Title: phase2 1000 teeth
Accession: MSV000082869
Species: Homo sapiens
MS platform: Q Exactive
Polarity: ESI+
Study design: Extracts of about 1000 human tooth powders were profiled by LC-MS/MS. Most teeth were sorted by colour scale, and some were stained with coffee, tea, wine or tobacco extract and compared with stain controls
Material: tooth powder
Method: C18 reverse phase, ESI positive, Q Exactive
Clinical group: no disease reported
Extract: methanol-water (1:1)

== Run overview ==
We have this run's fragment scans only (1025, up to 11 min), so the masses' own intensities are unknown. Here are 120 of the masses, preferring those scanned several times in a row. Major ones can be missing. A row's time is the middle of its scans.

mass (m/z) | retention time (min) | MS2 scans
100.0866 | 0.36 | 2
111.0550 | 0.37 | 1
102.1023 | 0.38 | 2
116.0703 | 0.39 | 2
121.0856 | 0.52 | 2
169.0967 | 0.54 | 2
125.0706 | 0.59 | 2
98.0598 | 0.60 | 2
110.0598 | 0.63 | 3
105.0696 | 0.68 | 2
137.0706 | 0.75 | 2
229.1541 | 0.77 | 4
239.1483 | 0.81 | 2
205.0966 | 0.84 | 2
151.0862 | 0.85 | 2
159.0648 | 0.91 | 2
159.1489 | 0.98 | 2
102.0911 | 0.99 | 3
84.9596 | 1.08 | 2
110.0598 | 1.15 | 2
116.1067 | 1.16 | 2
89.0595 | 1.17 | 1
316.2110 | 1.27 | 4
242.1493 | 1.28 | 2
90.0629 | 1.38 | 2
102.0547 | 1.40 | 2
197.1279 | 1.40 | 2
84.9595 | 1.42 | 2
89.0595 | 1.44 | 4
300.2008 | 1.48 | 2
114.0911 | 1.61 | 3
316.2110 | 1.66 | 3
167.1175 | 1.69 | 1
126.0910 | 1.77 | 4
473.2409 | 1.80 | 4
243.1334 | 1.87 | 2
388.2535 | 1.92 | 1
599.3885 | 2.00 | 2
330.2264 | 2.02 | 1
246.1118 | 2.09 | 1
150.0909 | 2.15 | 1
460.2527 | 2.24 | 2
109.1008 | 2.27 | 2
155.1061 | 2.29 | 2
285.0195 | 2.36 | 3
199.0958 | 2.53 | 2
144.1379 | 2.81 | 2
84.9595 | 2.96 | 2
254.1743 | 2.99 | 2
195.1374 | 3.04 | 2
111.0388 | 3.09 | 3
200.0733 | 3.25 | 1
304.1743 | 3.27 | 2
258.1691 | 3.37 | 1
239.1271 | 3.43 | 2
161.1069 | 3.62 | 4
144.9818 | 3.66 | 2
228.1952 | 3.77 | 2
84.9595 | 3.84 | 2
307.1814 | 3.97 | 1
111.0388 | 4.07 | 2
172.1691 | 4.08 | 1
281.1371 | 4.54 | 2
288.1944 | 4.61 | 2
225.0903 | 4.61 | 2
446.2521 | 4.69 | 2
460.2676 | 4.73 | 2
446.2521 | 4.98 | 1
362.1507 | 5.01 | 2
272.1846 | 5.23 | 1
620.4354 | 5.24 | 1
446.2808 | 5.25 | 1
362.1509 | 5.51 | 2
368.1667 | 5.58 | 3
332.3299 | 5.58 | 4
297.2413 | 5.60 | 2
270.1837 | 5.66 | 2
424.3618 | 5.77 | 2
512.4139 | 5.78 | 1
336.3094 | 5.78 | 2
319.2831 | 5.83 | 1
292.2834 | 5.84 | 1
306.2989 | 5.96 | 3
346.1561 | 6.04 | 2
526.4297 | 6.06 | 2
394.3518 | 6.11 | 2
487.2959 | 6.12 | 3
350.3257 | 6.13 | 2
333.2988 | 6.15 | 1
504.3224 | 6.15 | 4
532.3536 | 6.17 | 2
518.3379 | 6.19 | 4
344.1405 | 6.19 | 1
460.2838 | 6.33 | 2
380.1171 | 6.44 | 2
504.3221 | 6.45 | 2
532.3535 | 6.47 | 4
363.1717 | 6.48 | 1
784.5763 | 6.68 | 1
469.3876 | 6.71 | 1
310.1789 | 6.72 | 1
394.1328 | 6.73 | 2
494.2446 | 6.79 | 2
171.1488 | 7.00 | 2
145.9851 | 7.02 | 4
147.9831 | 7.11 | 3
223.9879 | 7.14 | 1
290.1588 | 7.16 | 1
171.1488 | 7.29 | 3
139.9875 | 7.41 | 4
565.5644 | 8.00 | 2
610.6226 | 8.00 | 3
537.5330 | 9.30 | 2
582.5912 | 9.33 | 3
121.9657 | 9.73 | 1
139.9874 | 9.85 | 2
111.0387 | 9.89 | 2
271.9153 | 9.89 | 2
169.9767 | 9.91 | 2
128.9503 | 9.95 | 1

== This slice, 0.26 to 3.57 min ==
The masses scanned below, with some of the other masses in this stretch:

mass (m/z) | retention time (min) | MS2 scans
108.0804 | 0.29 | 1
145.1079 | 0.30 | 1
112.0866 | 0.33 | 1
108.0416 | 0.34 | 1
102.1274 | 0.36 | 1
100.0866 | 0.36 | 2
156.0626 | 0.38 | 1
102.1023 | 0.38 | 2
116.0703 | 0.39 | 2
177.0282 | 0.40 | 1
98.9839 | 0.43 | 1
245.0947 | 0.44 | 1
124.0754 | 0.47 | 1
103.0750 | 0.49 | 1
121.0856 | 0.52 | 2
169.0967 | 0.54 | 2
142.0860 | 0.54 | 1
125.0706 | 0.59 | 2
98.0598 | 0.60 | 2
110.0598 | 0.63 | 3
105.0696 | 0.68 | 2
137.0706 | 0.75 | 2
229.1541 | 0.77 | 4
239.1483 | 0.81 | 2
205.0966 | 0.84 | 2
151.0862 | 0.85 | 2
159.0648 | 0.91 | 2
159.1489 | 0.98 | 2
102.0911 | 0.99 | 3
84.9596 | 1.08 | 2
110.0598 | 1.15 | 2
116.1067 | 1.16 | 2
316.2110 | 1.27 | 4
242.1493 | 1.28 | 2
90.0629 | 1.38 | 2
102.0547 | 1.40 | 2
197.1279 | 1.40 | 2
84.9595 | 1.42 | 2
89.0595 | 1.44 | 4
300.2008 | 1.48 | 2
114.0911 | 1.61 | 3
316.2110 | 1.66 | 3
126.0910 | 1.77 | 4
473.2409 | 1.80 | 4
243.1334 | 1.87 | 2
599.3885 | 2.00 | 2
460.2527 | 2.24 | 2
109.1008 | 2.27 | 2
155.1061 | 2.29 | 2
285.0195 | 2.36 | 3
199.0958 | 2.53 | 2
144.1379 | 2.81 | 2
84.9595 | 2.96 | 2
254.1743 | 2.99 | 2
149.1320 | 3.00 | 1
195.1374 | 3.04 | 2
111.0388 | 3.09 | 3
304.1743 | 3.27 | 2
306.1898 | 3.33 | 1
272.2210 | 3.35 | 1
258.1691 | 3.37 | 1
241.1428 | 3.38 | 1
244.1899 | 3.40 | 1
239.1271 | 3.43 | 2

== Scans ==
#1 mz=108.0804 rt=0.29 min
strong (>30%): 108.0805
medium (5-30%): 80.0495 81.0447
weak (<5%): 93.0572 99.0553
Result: Likely formula C7H9N ([M+H]+, ion C7H10N+).

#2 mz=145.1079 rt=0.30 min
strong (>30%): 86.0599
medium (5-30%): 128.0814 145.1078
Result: [M+H]+ of C5H12N4O, probably 4-guanidinobutanamide, NC(=O)CCCN=C(N)N. Confidence 0.86. Likely class: Carboxylic acids and derivatives.
Fragment ions: 86.0599 = C4H8NO+ (piece *CCCC(N)=O) | 128.0814 = C5H10N3O+ (NH3 lost) | 145.1078 = precursor
Ranked candidates for C5H12N4O [M+H]+: 4-guanidinobutanamide, NC(=O)CCCN=C(N)N, p=86% | 4-(hydrazinylmethylideneamino)butanamide, NN=CNCCCC(N)=O, p=4% | not listed, p=10%

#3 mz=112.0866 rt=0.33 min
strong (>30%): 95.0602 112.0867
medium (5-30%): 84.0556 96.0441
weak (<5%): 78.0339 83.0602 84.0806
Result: [M+H]+ of C5H9N3, probably Histamine, NCCc1c[nH]cn1. Confidence 0.81.
Fragment ions: 83.0602 = C4H7N2+ (CH3N lost) | 84.0556 = C3H6N3+ (C2H4 lost) | 95.0602 = C5H7N2+ (NH3 lost) | 112.0867 = precursor
Ranked candidates for C5H9N3 [M+H]+: Histamine, NCCc1c[nH]cn1, p=81% | not listed, p=19%

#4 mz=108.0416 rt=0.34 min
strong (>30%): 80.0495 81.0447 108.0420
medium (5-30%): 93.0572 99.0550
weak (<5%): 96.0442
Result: No confident match or formula.

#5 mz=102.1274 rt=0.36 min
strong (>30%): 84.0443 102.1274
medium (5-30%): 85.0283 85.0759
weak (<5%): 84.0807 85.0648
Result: Ion formula probably C6H16N+.

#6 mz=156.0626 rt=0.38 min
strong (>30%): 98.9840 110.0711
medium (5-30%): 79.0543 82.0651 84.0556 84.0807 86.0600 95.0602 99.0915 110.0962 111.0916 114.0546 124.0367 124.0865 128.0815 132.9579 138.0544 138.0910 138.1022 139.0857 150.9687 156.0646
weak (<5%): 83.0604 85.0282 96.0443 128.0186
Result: Ion formula probably C5H11NNaO3+. This ion alone may not settle the call.

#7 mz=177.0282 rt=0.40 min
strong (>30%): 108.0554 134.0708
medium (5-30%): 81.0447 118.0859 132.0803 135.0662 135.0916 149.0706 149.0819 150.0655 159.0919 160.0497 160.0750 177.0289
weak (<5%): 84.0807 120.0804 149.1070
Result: Composition C4H11NaO4P+; not identified further. This ion alone may not settle the call.

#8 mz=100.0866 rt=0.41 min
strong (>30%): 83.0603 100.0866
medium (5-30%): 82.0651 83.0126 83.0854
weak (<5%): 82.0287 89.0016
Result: Likely formula C4H9N3 ([M+H]+, ion C4H10N3+). A better scan would help confirm this. Confidence 0.74.
Fragment ions: 83.0603 = C4H7N2+ (NH3 lost) | 100.0866 = precursor

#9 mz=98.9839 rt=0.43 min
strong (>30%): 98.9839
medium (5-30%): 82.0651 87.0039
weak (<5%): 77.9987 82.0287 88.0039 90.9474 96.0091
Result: Not annotated.

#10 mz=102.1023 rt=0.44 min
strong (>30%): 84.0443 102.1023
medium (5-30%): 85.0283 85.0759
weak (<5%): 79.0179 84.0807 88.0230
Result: Likely formula C4H11N3 ([M+H]+, ion C4H12N3+).

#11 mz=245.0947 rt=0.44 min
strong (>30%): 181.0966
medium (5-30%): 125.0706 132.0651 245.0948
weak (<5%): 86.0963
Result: Tentatively Cyclo(L-Pro-OMet), C[S+]([O-])CCC1NC(=O)C2CCCN2C1=O or a related isomer (C10H16N2O3S, [M+H]+). Confidence 0.61. Likely class: Carboxylic acids and derivatives.
Fragment ions: 86.0963 = C5H12N+ | 125.0706 = C6H9N2O+ | 132.0651 = C5H10NO3+ | 181.0966 = C9H13N2O2+ (CH4OS lost) | 245.0948 = precursor

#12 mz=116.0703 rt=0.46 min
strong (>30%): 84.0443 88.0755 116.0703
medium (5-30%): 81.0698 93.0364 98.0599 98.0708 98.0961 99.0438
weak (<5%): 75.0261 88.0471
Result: Likely formula C5H9NO2 ([M+H]+, ion C5H10NO2+). Confidence 0.80.
Fragment ions: 84.0443 = C4H6NO+ (CH4O lost) | 88.0755 = C4H10NO+ (CO lost) | 98.0599 = C5H8NO+ (H2O lost) | 99.0438 = C5H7O2+ (NH3 lost) | 116.0703 = precursor

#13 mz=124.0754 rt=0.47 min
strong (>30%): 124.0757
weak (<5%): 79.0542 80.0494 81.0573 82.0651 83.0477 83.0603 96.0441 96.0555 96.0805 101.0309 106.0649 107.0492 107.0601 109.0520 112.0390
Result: Likely formula C7H9NO ([M+H]+, ion C7H10NO+). Confidence 0.86.
Fragment ions: 79.0542 = C6H7+ (CH3NO lost) | 80.0494 = C5H6N+ (C2H4O lost) | 82.0651 = C5H8N+ (C2H2O lost) | 96.0441 = C5H6NO+ (C2H4 lost) | 96.0805 = C6H10N+ (CO lost) | 106.0649 = C7H8N+ (H2O lost) | 107.0492 = C7H7O+ (NH3 lost) | 109.0520 = C6H7NO+• | 124.0757 = precursor

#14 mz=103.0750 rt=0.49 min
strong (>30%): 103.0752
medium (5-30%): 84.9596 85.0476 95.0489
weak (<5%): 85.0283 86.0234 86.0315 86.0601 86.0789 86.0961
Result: Ion formula probably C5H11O2+.

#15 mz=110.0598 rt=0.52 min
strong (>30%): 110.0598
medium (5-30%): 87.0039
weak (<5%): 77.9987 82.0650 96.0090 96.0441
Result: Ion formula probably C6H8NO+.

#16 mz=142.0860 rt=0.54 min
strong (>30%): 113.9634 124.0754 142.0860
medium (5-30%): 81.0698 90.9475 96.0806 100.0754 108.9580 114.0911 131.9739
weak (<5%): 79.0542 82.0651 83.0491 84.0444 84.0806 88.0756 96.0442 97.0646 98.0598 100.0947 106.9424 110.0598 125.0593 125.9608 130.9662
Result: Composition C7H12NO2+; not identified further.

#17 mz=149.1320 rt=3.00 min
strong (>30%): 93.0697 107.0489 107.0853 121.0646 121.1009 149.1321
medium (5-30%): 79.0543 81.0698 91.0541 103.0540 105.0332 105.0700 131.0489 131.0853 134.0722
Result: Composition C11H17+; not identified further. A better scan would help confirm this. Confidence 0.98.
Fragment ions: 79.0543 = C6H7+ (C5H10 lost) | 81.0698 = C6H9+ (C5H8 lost) | 91.0541 = C7H7+ (C4H10 lost) | 93.0697 = C7H9+ (C4H8 lost) | 105.0700 = C8H9+ (C3H8 lost) | 107.0853 = C8H11+ (C3H6 lost) | 121.1009 = C9H13+ (C2H4 lost) | 149.1321 = precursor

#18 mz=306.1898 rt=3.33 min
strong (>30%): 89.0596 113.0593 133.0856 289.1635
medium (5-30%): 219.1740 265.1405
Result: Ion formula probably C14H28NO6+. Confidence 0.80.
Fragment ions: 89.0596 = C4H9O2+ | 113.0593 = C6H9O2+ | 133.0856 = C6H13O3+ | 289.1635 = C14H25O6+ (NH3 lost)

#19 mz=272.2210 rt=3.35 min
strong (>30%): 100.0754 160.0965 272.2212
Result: Likely formula C15H29NO3 ([M+H]+, ion C15H30NO3+). Confidence 0.96.
Fragment ions: 100.0754 = C5H10NO+ | 160.0965 = C7H14NO3+ | 272.2212 = precursor

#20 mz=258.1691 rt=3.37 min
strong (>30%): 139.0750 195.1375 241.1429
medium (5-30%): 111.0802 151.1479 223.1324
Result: Composition C13H24NO4+; not identified further. Confidence 1.00.
Fragment ions: 111.0802 = C7H11O+ | 139.0750 = C8H11O2+ | 151.1479 = C11H19+ | 195.1375 = C12H19O2+ (CH5NO2 lost) | 223.1324 = C13H19O3+ (H2O + NH3 lost) | 241.1429 = C13H21O4+ (NH3 lost)

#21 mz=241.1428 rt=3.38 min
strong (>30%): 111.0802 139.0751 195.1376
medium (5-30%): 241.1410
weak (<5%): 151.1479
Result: Composition C13H21O4+; not identified further. Confidence 0.99.
Fragment ions: 111.0802 = C7H11O+ | 139.0751 = C8H11O2+ | 151.1479 = C11H19+ (C2H2O4 lost) | 195.1376 = C12H19O2+ (CH2O2 lost) | 241.1410 = precursor

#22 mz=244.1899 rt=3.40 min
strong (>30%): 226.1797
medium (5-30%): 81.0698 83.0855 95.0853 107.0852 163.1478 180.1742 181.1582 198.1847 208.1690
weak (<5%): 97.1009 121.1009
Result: Likely formula C13H25NO3 ([M+H]+, ion C13H26NO3+). Confidence 0.99. Likely class: Fatty Acyls.
Fragment ions: 81.0698 = C6H9+ | 83.0855 = C6H11+ | 95.0853 = C7H11+ | 97.1009 = C7H13+ | 107.0852 = C8H11+ | 121.1009 = C9H13+ | 163.1478 = C12H19+ | 180.1742 = C12H22N+ (CH2O2 + H2O lost) | 181.1582 = C12H21O+ (CH5NO2 lost) | 198.1847 = C12H24NO+ (CH2O2 lost) | 208.1690 = C13H22NO+ (2 H2O lost) | 226.1797 = C13H24NO2+ (H2O lost)
Ranked candidates for C13H25NO3 [M+H]+: 13-amino-13-oxotridecanoic acid, NC(=O)CCCCCCCCCCCC(=O)O (in silico), p=21% | not listed, p=79%

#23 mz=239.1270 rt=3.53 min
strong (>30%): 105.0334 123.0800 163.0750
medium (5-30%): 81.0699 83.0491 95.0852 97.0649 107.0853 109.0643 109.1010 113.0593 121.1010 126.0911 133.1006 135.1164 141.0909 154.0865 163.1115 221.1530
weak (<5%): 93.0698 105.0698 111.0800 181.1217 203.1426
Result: Likely formula C13H18O4 ([M+H]+, ion C13H19O4+). Confidence 0.97. Likely class: Benzene and substituted derivatives.
Fragment ions: 81.0699 = C6H9+ | 83.0491 = C5H7O+ | 93.0698 = C7H9+ | 95.0852 = C7H11+ | 97.0649 = C6H9O+ | 105.0334 = C7H5O+ | 105.0698 = C8H9+ | 107.0853 = C8H11+ | 109.0643 = C7H9O+ | 109.1010 = C8H13+ | 111.0800 = C7H11O+ | 113.0593 = C6H9O2+ | 121.1010 = C9H13+ | 123.0800 = C8H11O+ | 133.1006 = C10H13+ | 135.1164 = C10H15+ | 141.0909 = C8H13O2+ (C5H6O2 lost) | 163.0750 = C10H11O2+ (C3H8O2 lost) | 163.1115 = C11H15O+ (C2H4O3 lost) | 181.1217 = C11H17O2+ (C2H2O2 lost)
Ranked candidates for C13H18O4 [M+H]+: 1-(2-hydroxypropoxy)propan-2-yl benzoate, CC(O)COCC(C)OC(=O)c1ccccc1, p=6% | 2-(2-hydroxypropoxy)propyl benzoate, CC(O)COC(C)COC(=O)c1ccccc1, p=4% | not listed, p=90%

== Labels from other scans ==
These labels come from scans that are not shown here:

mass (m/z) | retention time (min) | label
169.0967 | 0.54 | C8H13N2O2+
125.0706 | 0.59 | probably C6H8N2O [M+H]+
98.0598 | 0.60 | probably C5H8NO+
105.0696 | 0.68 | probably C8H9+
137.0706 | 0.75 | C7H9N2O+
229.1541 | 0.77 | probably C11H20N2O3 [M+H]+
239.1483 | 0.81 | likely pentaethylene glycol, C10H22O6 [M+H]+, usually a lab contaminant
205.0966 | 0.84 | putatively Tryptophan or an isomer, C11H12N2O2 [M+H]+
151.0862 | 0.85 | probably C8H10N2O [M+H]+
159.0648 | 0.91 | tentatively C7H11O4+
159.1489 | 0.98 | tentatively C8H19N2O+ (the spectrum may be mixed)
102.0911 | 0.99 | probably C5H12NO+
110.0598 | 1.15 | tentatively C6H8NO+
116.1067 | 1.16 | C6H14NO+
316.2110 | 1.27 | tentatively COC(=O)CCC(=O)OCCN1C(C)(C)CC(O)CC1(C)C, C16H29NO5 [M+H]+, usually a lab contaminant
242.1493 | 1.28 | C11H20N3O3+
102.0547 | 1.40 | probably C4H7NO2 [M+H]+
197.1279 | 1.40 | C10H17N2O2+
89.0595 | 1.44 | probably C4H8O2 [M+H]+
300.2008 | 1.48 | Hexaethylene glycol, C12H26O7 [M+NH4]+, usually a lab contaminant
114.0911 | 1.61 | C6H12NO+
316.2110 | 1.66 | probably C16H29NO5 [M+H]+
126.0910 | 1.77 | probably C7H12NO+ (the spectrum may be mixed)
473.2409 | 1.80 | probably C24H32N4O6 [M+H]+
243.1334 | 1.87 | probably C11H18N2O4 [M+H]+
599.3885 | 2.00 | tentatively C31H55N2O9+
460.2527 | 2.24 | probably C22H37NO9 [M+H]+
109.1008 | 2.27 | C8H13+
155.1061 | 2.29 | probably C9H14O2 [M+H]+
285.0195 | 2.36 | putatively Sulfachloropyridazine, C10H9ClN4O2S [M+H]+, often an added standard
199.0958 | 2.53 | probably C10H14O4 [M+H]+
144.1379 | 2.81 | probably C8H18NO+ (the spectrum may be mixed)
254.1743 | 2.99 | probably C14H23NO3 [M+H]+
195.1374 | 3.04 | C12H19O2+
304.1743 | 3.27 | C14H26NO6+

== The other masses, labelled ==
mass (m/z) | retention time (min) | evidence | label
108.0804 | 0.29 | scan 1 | probably C7H9N [M+H]+
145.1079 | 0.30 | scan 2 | likely 4-guanidinobutanamide, C5H12N4O [M+H]+
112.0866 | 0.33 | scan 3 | likely Histamine, C5H9N3 [M+H]+
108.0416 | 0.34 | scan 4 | unknown
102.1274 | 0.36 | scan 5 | tentatively C6H16N+
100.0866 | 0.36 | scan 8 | probably C4H9N3 [M+H]+
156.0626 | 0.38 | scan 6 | tentatively C5H11NNaO3+
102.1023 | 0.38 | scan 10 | probably C4H11N3 [M+H]+
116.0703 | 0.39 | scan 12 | probably C5H9NO2 [M+H]+
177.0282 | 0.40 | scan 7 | probably C4H11NaO4P+
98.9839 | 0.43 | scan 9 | unknown
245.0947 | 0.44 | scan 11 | tentatively Cyclo(L-Pro-OMet) or an isomer, C10H16N2O3S [M+H]+
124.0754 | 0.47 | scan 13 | probably C7H9NO [M+H]+
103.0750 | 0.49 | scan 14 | tentatively C5H11O2+
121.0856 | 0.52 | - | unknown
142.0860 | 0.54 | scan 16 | probably C7H12NO2+
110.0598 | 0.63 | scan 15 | tentatively C6H8NO+
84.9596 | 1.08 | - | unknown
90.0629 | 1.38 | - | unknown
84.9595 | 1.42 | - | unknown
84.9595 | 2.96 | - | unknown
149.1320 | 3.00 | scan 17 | probably C11H17+
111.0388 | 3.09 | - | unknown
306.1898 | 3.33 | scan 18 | tentatively C14H28NO6+
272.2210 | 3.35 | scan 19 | probably C15H29NO3 [M+H]+
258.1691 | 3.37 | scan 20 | C13H24NO4+
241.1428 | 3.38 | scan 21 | C13H21O4+
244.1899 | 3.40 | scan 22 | probably C13H25NO3 [M+H]+
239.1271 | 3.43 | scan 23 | probably C13H18O4 [M+H]+